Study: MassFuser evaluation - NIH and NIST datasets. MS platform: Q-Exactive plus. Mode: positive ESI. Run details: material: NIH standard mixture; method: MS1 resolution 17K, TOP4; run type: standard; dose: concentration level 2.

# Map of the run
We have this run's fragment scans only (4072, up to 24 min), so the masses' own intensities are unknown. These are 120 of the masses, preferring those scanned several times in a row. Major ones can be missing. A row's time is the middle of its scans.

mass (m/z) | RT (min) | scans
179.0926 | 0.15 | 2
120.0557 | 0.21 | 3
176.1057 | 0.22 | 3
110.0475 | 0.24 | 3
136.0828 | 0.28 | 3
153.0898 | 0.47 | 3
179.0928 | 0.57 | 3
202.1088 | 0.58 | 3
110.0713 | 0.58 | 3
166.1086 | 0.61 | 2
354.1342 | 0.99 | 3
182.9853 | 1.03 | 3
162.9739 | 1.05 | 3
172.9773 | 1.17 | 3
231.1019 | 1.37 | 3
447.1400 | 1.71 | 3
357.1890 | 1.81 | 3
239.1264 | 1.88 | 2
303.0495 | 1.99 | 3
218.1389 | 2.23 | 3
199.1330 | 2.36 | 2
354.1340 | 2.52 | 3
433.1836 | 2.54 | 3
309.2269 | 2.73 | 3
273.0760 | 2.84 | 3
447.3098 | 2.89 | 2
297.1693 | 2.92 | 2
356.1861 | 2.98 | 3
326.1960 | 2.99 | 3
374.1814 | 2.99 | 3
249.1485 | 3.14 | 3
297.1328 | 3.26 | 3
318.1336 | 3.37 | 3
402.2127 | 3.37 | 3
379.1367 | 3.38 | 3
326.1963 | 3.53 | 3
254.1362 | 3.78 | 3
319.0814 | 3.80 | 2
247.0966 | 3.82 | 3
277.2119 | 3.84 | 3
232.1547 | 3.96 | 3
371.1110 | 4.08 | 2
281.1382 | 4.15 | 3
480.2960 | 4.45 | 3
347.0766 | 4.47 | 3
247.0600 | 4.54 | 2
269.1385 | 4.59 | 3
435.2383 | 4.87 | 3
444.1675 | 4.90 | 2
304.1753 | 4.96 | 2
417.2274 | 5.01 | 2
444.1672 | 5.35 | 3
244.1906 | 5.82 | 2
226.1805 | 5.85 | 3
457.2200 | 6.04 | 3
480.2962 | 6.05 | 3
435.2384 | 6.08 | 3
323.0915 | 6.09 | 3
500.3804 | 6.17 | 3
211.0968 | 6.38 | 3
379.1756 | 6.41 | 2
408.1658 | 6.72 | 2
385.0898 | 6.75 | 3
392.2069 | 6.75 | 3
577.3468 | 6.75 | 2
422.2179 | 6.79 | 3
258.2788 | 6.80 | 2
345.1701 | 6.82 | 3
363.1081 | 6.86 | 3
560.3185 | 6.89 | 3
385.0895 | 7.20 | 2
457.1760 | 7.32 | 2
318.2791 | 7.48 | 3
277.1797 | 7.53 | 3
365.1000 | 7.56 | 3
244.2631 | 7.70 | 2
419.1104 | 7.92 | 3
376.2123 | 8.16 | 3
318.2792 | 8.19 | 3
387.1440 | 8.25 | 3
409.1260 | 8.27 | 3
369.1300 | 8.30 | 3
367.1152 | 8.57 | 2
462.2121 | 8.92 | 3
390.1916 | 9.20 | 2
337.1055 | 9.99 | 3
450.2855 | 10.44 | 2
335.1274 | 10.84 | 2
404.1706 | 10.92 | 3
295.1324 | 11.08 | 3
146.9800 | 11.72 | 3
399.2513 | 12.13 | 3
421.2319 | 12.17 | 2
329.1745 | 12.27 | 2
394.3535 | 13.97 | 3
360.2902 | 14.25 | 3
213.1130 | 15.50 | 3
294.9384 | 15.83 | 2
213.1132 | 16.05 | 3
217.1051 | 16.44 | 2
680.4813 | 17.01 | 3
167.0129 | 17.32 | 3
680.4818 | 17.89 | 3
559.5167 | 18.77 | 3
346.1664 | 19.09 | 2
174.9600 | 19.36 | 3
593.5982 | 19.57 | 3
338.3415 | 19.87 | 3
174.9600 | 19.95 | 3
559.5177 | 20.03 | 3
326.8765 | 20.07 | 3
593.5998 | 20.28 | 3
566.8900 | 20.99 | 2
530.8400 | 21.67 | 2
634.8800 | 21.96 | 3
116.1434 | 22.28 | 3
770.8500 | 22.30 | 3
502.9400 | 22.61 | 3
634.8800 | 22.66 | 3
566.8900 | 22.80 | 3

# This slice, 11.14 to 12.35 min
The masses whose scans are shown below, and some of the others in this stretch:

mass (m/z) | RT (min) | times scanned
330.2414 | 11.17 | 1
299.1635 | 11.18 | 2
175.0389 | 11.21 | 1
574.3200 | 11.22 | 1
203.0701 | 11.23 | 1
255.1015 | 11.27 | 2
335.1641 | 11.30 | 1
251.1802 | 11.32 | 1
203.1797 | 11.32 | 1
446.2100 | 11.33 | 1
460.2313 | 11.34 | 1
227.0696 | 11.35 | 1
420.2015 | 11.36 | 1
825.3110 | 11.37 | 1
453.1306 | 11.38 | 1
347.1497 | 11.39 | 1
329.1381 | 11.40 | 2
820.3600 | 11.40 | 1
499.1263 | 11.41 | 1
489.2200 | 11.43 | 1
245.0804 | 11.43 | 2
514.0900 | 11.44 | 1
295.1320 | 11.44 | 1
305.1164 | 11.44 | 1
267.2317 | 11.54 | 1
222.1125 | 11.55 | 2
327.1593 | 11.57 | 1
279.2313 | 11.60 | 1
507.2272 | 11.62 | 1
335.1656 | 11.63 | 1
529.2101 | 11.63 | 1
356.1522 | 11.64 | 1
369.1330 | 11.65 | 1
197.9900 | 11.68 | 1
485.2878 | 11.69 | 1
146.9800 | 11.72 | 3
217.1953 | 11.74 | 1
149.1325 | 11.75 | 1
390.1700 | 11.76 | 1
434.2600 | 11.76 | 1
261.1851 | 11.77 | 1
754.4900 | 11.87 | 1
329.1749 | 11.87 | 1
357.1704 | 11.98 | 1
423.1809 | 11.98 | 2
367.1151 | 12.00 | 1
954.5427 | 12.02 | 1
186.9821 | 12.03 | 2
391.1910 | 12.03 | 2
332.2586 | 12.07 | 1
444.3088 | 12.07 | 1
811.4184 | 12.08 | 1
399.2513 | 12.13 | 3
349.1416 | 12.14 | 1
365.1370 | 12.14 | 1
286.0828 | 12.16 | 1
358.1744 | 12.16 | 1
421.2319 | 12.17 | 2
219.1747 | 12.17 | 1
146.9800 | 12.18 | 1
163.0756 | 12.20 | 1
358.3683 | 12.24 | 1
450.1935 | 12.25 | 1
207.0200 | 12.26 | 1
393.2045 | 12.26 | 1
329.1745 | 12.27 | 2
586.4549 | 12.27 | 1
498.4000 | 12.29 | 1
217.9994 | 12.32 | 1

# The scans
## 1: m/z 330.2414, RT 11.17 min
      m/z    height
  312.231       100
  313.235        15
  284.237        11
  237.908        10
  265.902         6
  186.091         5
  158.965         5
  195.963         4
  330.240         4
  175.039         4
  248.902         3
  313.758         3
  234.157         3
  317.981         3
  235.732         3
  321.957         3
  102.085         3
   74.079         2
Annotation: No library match. Formula candidates: C21H32NO2+, score 0.85. The first would be C21H31NO2 as [M+H]+. Under C21H32NO2+: assigned ions: 312.231 C21H30NO+, 284.237 C20H30N+, 186.091 C12H12NO+. Mass differences fit H2O to 312.231, CH2O2 to 284.237.

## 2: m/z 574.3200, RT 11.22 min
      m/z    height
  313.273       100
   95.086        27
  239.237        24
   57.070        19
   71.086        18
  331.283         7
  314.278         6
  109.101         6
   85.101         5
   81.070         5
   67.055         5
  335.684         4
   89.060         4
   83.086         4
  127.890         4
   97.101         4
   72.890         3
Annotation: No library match. Formula candidates: C32H48NO6S+, score 0.17; C28H48NO11+, score 0.11. Fragments with one fitting formula: 109.101 C8H13+, 95.086 C7H11+, 85.101 C6H13+, 81.070 C6H9+, 71.086 C5H11+, 57.070 C4H9+.

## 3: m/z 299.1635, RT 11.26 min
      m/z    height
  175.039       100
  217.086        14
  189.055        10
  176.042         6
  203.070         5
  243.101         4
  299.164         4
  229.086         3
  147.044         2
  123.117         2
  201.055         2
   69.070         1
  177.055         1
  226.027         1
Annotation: C19H23O3+; most likely C19H22O3 as [M+H]+. No structure assigned. Estimated probability 0.92. Class: Prenol lipids.
Structure candidates for C19H22O3 [M+H]+, most likely first:
0.27 ostruthin, CC(C)=CCCC(C)=CCc1cc2ccc(=O)oc2cc1O
0.20 8-geranylumbelliferone, CC(C)=CCCC(C)=CCc1c(O)ccc2ccc(=O)oc12
0.53 other
Peak formulas, by exact mass:
299.164: C19H23O3+ precursor
243.101: C15H15O3+ (loss of C4H8)
217.086: C13H13O3+ (loss of C6H10)
203.070: C12H11O3+ (loss of C7H12)
189.055: C11H9O3+ (loss of C8H14)
175.039: C10H7O3+ (loss of C9H16)

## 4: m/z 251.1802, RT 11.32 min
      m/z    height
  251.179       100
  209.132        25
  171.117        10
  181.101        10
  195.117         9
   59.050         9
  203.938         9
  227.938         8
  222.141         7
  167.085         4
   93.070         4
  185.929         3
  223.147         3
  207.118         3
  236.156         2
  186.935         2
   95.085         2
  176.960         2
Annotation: Best ion formula, uncertain: C19H23+. This scan alone may not settle the call. Estimated probability 0.89.
Peak formulas, by exact mass:
251.179: C19H23+ precursor
236.156: C18H20+•
223.147: C17H19+ (loss of C2H4)
222.141: C17H18+•
209.132: C16H17+ (loss of C3H6)
207.118: C16H15+ (loss of C3H8)
195.117: C15H15+ (loss of C4H8)
181.101: C14H13+ (loss of C5H10)
171.117: C13H15+ (loss of C6H8)
167.085: C13H11+ (loss of C6H12)
95.085: C7H11+ (loss of C12H12)
93.070: C7H9+ (loss of C12H14)

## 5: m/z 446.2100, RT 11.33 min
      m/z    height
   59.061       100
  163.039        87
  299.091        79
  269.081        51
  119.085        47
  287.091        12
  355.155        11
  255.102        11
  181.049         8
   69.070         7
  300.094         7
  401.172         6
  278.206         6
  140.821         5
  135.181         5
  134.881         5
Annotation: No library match. No formula scored well. Fragments with one fitting formula: 119.085 C9H11+, 69.070 C5H9+, 59.061 C2H7N2+.

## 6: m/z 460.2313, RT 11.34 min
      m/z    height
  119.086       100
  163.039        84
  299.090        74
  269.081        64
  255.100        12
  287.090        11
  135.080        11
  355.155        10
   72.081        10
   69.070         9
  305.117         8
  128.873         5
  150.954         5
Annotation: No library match. Formula candidates: C25H34NO7+, score 0.11. Fragments with one fitting formula: 119.086 C9H11+, 72.081 C4H10N+, 69.070 C5H9+.

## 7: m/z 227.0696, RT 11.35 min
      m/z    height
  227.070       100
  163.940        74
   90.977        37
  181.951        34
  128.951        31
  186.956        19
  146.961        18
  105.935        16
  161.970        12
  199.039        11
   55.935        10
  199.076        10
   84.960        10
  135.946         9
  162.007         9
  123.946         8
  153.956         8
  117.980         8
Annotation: Best ion formula, uncertain: C14H11O3+. Much of the strong signal is not assigned to this ion.

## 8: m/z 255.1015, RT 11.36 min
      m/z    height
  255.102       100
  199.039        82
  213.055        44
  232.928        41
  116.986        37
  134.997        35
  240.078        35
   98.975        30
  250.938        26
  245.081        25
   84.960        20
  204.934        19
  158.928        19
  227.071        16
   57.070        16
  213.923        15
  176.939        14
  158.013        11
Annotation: [M+H]+ of C16H14O3; a weak lead is 3-(alpha,alpha-dimethylallyl)psoralen, C=CC(C)(C)c1cc2cc3ccoc3cc2oc1=O or something close to it. Much of the strong signal is not assigned to this ion.

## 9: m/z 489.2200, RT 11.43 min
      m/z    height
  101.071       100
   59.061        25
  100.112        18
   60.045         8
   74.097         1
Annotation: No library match. Formula candidates: C20H33N4O10+, score 0.19. Fragments with one fitting formula: 101.071 C4H9N2O+, 100.112 C6H14N+, 60.045 C2H6NO+, 59.061 C2H7N2+.

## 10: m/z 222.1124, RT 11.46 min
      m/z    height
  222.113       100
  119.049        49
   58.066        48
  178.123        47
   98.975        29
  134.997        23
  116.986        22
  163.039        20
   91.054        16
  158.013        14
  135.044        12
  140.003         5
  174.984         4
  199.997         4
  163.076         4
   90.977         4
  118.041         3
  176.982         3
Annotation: Best ion formula, uncertain: C12H16NO3+. Estimated probability 0.82.
Peak formulas, by exact mass:
222.113: C12H16NO3+ precursor
178.123: C11H16NO+ (loss of CO2)
163.076: C10H11O2+ (loss of C2H5NO)
163.039: C9H7O3+ (loss of C3H9N)
135.044: C8H7O2+ (loss of C4H9NO)
119.049: C8H7O+ (loss of C4H9NO2)
91.054: C7H7+ (loss of C5H9NO3)
58.066: C3H8N+ (loss of C9H8O3)

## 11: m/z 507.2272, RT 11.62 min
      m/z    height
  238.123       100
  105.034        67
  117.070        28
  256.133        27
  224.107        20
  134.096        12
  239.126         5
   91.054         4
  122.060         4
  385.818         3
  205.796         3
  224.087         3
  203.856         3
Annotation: C32H30N2O4, seen as [M+H]+. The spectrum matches Asperphenamate, c1ccc(C(=O)NC(Cc2ccccc2)C(=O)OCC(Cc2ccccc2)NC(=O)c2ccccc2)cc1 (MSI level 2). (Organic acids and derivatives / Carboxylic acids and derivatives).
Peak formulas, by exact mass:
256.133: C16H18NO2+
238.123: C16H16NO+
224.107: C15H14NO+
134.096: C9H12N+
122.060: C7H8NO+
117.070: C9H9+
105.034: C7H5O+ benzoyl

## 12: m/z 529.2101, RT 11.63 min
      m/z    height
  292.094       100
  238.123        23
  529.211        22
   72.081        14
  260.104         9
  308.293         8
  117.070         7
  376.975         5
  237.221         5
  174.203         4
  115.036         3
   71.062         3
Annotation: Appears at about the same time as scan 11, and the two masses fit one molecule, C32H30N2O4, as [M+H]+ there and [M+Na]+ here. Tentatively Asperphenamate, O=C(NC(COC(=O)C(Cc1ccccc1)NC(=O)c1ccccc1)Cc1ccccc1)c1ccccc1 (C32H30N2O4, [M+Na]+). Estimated probability 0.65. Class: Carboxylic acids and derivatives.
Structure candidates for C32H30N2O4 [M+Na]+, most likely first:
0.65 Asperphenamate, O=C(NC(COC(=O)C(Cc1ccccc1)NC(=O)c1ccccc1)Cc1ccccc1)c1ccccc1
0.04 Aurantiamide benzoate, O=C(NC(Cc1ccccc1)C(=O)NC(COC(=O)c1ccccc1)Cc1ccccc1)c1ccccc1
0.31 other
Peak formulas, by exact mass:
529.211: C32H30N2NaO4+ precursor
292.094: C16H15NNaO3+
260.104: C16H15NNaO+
238.123: C16H16NO+
117.070: C9H9+
72.081: C4H10N+

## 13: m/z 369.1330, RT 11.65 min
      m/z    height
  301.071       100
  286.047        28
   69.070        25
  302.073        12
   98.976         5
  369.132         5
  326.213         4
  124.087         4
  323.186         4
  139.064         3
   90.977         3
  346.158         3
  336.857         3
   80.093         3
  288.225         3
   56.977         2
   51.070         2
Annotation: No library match. Formula candidates: C21H21O6+, score 0.92. The first would be C21H20O6 as [M+H]+. Under C21H21O6+: assigned ions: 301.071 C16H13O6+, 69.070 C5H9+. Mass differences fit C5H8 to 301.071.

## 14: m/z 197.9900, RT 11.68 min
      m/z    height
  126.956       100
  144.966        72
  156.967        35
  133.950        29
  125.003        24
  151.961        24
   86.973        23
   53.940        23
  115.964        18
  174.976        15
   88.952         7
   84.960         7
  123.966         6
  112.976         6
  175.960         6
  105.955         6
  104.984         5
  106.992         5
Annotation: Reads as inorganic or metal-containing ion. Estimated probability 0.80.

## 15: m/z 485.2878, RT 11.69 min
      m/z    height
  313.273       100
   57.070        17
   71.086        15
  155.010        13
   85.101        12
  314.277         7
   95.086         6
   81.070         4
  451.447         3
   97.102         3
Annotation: A weak lead: LPG 16:0, C22H45O9P, [M+H]+. Estimated probability 0.69.
Peak formulas, by exact mass:
313.273: C19H37O3+ (loss of C3H9O6P)
155.010: C3H8O5P+
95.086: C7H11+
85.101: C6H13+
81.070: C6H9+
71.086: C5H11+
57.070: C4H9+

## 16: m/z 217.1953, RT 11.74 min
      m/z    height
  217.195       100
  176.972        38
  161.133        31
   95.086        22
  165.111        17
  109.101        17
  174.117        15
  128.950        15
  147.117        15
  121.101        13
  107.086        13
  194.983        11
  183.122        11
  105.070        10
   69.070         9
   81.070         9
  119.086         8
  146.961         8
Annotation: Ion formula C16H25+; adduct and structure open. Estimated probability 1.00.
Peak formulas, by exact mass:
217.195: C16H25+ precursor
161.133: C12H17+ (loss of C4H8)
147.117: C11H15+ (loss of C5H10)
121.101: C9H13+ (loss of C7H12)
119.086: C9H11+ (loss of C7H14)
109.101: C8H13+ (loss of C8H12)
107.086: C8H11+ (loss of C8H14)
105.070: C8H9+ (loss of C8H16)
95.086: C7H11+ (loss of C9H14)
81.070: C6H9+ (loss of C10H16)
69.070: C5H9+ (loss of C11H16)

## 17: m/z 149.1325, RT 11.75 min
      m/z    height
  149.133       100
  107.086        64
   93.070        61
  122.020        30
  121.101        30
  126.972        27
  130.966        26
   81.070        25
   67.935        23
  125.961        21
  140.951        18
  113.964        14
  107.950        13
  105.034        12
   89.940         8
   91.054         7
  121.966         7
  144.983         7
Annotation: Ion formula C11H17+; adduct and structure open. This scan alone may not settle the call.

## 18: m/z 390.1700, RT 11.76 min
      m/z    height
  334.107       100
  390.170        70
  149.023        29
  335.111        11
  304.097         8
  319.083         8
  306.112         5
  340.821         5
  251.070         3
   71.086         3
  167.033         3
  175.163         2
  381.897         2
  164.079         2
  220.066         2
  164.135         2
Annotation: C24H24NO4+; most likely C24H23NO4 as [M+H]+. No structure assigned. Estimated probability 0.74.
Peak formulas, by exact mass:
390.170: C24H24NO4+ precursor
334.107: C20H16NO4+ (loss of C4H8)
306.112: C19H16NO3+ (loss of C5H8O)
304.097: C19H14NO3+ (loss of C5H10O)
149.023: C8H5O3+

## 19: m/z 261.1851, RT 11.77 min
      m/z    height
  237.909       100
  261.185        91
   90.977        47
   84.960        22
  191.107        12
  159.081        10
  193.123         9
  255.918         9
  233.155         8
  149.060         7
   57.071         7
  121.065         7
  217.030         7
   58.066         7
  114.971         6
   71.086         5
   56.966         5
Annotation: Reads as inorganic or metal-containing ion. Estimated probability 0.80.

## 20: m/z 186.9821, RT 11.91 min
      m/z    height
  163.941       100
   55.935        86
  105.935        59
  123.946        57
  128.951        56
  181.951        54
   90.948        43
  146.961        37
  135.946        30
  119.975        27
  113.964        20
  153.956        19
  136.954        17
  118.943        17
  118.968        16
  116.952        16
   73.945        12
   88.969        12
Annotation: Reads as inorganic or metal-containing ion. Estimated probability 0.80.

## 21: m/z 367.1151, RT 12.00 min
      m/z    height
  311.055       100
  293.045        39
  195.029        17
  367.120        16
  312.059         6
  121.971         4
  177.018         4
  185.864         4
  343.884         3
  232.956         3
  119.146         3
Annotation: C21H19O6+; most likely C21H18O6 as [M+H]+. No structure assigned. Estimated probability 0.75.
Peak formulas, by exact mass:
367.120: C21H19O6+ precursor
311.055: C17H11O6+ (loss of C4H8)
293.045: C17H9O5+ (loss of C4H10O)
195.029: C9H7O5+ (loss of C12H12O)

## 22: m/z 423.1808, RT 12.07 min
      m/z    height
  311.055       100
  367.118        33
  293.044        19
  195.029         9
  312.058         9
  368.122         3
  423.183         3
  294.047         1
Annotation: Likely 8-prenylluteone, CC(C)=CCc1c(O)c(CC=C(C)C)c2occ(-c3ccc(O)cc3O)c(=O)c2c1O or a close isomer (C25H26O6, [M+H]+). Estimated probability 0.77. Class: Isoflavonoids.
Structure candidates for C25H26O6 [M+H]+, most likely first:
0.27 8-prenylluteone, CC(C)=CCc1c(O)c(CC=C(C)C)c2occ(-c3ccc(O)cc3O)c(=O)c2c1O
0.04 CC(C)=CCc1c(O)c(CC=C(C)C)c2occ(-c3ccc(O)c(O)c3)c(=O)c2c1O
0.69 other
Peak formulas, by exact mass:
423.183: C25H27O6+ precursor
367.118: C21H19O6+ (loss of C4H8)
311.055: C17H11O6+ (loss of C8H16)
293.044: C17H9O5+ (loss of C8H18O)
195.029: C9H7O5+

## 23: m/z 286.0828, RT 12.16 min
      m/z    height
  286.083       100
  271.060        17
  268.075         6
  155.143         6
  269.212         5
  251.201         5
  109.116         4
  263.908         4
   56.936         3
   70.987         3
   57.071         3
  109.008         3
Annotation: Best ion formula, uncertain: C14H12N3O4+. This scan alone may not settle the call.

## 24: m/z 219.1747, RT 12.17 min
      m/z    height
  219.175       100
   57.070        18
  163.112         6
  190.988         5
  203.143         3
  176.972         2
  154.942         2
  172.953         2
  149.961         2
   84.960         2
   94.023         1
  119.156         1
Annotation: Best ion formula, uncertain: C15H23O+. This scan alone may not settle the call. Estimated probability 0.77.
Peak formulas, by exact mass:
219.175: C15H23O+ precursor
203.143: C14H19O+ (loss of CH4)
163.112: C11H15O+ (loss of C4H8)
57.070: C4H9+ (loss of C11H14O)

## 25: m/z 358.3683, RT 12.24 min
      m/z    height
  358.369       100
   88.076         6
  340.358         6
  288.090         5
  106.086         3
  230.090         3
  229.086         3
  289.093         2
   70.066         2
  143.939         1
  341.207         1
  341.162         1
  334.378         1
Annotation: Best ion formula, uncertain: C22H48NO2+.

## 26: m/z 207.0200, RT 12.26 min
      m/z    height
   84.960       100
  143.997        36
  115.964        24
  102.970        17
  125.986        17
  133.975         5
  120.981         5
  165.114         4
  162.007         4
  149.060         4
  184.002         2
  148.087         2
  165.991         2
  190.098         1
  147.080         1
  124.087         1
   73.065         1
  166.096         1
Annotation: Reads as calcium adduct ion (CaC8H9NO3+). Estimated probability 0.66.

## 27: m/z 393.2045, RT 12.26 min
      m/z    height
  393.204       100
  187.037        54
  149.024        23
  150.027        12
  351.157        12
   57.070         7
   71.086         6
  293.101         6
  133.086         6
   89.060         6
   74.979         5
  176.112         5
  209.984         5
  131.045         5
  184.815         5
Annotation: C23H30NaO4+; most likely C23H30O4 as [M+Na]+. No structure assigned. This scan alone may not settle the call. Estimated probability 0.87.
Peak formulas, by exact mass:
393.204: C23H30NaO4+ precursor
351.157: C20H24NaO4+ (loss of C3H6)
187.037: C9H8NaO3+
149.024: C8H5O3+
71.086: C5H11+
57.070: C4H9+

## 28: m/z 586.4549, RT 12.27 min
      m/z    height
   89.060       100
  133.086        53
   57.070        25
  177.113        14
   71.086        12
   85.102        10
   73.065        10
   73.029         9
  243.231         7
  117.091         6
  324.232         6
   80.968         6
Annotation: [M+NH4]+ of C29H60O10; a weak lead is CCCCCCCCCCCOCCOCCOCCOCCOCCOCCOCCOCCOCCO or something close to it. Estimated probability 0.52. Class: Organooxygen compounds.
Peak formulas, by exact mass:
243.231: C15H31O2+
177.113: C8H17O4+
133.086: C6H13O3+
117.091: C6H13O2+
89.060: C4H9O2+
85.102: C6H13+
73.065: C4H9O+
73.029: C3H5O2+
71.086: C5H11+
57.070: C4H9+

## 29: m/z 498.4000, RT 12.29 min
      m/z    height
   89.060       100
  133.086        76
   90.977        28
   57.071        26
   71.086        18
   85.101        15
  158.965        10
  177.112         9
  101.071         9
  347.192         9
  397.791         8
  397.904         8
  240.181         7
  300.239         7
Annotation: [M+NH4]+ of C25H52O8; a weak lead is CCCCCCCCCCCOCCOCCOCCOCCOCCOCCOCCO or something close to it. Estimated probability 0.67. Class: Organooxygen compounds.
Peak formulas, by exact mass:
177.112: C8H17O4+
133.086: C6H13O3+
89.060: C4H9O2+
85.101: C6H13+
71.086: C5H11+
57.071: C4H9+

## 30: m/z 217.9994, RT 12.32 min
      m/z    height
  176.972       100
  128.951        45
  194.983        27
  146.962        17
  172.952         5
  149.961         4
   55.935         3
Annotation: Reads as inorganic or metal-containing ion. Estimated probability 0.80.

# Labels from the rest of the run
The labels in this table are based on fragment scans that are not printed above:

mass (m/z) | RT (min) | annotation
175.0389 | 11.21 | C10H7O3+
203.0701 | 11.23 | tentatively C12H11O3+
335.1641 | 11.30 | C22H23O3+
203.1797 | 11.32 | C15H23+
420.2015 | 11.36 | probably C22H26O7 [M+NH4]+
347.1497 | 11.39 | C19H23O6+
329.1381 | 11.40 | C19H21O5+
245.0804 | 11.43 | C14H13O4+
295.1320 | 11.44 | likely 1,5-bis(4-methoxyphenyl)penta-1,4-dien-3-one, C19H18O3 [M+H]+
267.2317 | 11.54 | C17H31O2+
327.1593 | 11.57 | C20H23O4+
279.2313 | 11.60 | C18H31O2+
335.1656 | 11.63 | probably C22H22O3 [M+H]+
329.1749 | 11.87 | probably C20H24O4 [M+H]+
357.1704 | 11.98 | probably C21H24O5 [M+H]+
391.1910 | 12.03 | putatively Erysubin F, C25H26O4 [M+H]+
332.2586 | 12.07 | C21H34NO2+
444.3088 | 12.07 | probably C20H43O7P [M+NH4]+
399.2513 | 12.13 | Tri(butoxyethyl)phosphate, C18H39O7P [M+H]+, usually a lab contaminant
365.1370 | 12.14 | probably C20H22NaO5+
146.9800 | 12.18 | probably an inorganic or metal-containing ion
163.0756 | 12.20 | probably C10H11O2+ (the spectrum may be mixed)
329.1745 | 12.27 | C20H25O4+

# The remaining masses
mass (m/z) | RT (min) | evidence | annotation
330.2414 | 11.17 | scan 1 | unknown
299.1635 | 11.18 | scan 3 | probably C19H22O3 [M+H]+
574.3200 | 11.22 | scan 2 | unknown
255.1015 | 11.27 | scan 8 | tentatively 3-(alpha,alpha-dimethylallyl)psoralen or an isomer, C16H14O3 [M+H]+ (the spectrum may be mixed)
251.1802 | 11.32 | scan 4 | tentatively C19H23+
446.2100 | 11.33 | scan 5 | unknown
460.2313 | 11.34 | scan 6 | unknown
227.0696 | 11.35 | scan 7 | tentatively C14H11O3+ (the spectrum may be mixed)
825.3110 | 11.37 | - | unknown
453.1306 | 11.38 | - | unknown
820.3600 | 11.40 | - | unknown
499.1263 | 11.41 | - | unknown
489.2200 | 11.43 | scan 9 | unknown
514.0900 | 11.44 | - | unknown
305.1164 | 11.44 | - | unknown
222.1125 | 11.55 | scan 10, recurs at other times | tentatively C12H16NO3+ (perhaps background, or a peak's tail)
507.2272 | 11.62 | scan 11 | putatively Asperphenamate, C32H30N2O4 [M+H]+
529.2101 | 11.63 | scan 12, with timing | probably [M+Na]+ of the molecule that gives 507.2272 (putatively Asperphenamate)
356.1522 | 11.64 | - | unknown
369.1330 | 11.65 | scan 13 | unknown
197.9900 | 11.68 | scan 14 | probably an inorganic or metal-containing ion
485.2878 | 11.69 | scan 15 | tentatively LPG 16:0, C22H45O9P [M+H]+
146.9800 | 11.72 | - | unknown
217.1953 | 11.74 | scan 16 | C16H25+
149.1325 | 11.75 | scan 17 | probably C11H17+
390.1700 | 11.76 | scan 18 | probably C24H23NO4 [M+H]+
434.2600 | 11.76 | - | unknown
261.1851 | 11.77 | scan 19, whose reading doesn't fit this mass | unknown
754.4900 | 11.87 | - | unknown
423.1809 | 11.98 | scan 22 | likely 8-prenylluteone or an isomer, C25H26O6 [M+H]+
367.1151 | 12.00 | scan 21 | probably C21H18O6 [M+H]+
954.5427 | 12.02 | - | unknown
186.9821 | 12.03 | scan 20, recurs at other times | probably an inorganic or metal-containing ion (perhaps background, or a peak's tail)
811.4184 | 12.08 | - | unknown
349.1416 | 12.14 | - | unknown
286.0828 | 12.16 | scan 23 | tentatively C14H12N3O4+
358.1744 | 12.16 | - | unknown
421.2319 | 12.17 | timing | probably [M+Na]+ of the molecule that gives 399.2513 (Tri(butoxyethyl)phosphate), usually a lab contaminant
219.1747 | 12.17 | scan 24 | tentatively C15H23O+
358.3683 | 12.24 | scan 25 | tentatively C22H48NO2+
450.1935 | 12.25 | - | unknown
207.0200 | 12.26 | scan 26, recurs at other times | probably a calcium adduct ion (perhaps background, or a peak's tail)
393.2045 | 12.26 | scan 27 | probably C23H30O4 [M+Na]+
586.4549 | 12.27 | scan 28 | tentatively CCCCCCCCCCCOCCOCCOCCOCCOCCOCCOCCOCCOCCO or an isomer, C29H60O10 [M+NH4]+, usually a lab contaminant
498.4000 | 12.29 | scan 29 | tentatively CCCCCCCCCCCOCCOCCOCCOCCOCCOCCOCCO or an isomer, C25H52O8 [M+NH4]+, usually a lab contaminant
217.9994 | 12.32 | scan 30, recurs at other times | probably an inorganic or metal-containing ion (perhaps background, or a peak's tail)

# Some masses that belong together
- At 11.62 min, 2 masses probably come from one molecule, putatively Asperphenamate (C32H30N2O4): 507.2272 [M+H]+ and 529.2101 [M+Na]+.
- At 12.13 min, 2 masses probably come from one molecule, Tri(butoxyethyl)phosphate (C18H39O7P), usually a lab contaminant: 399.2513 [M+H]+ and 421.2319 [M+Na]+.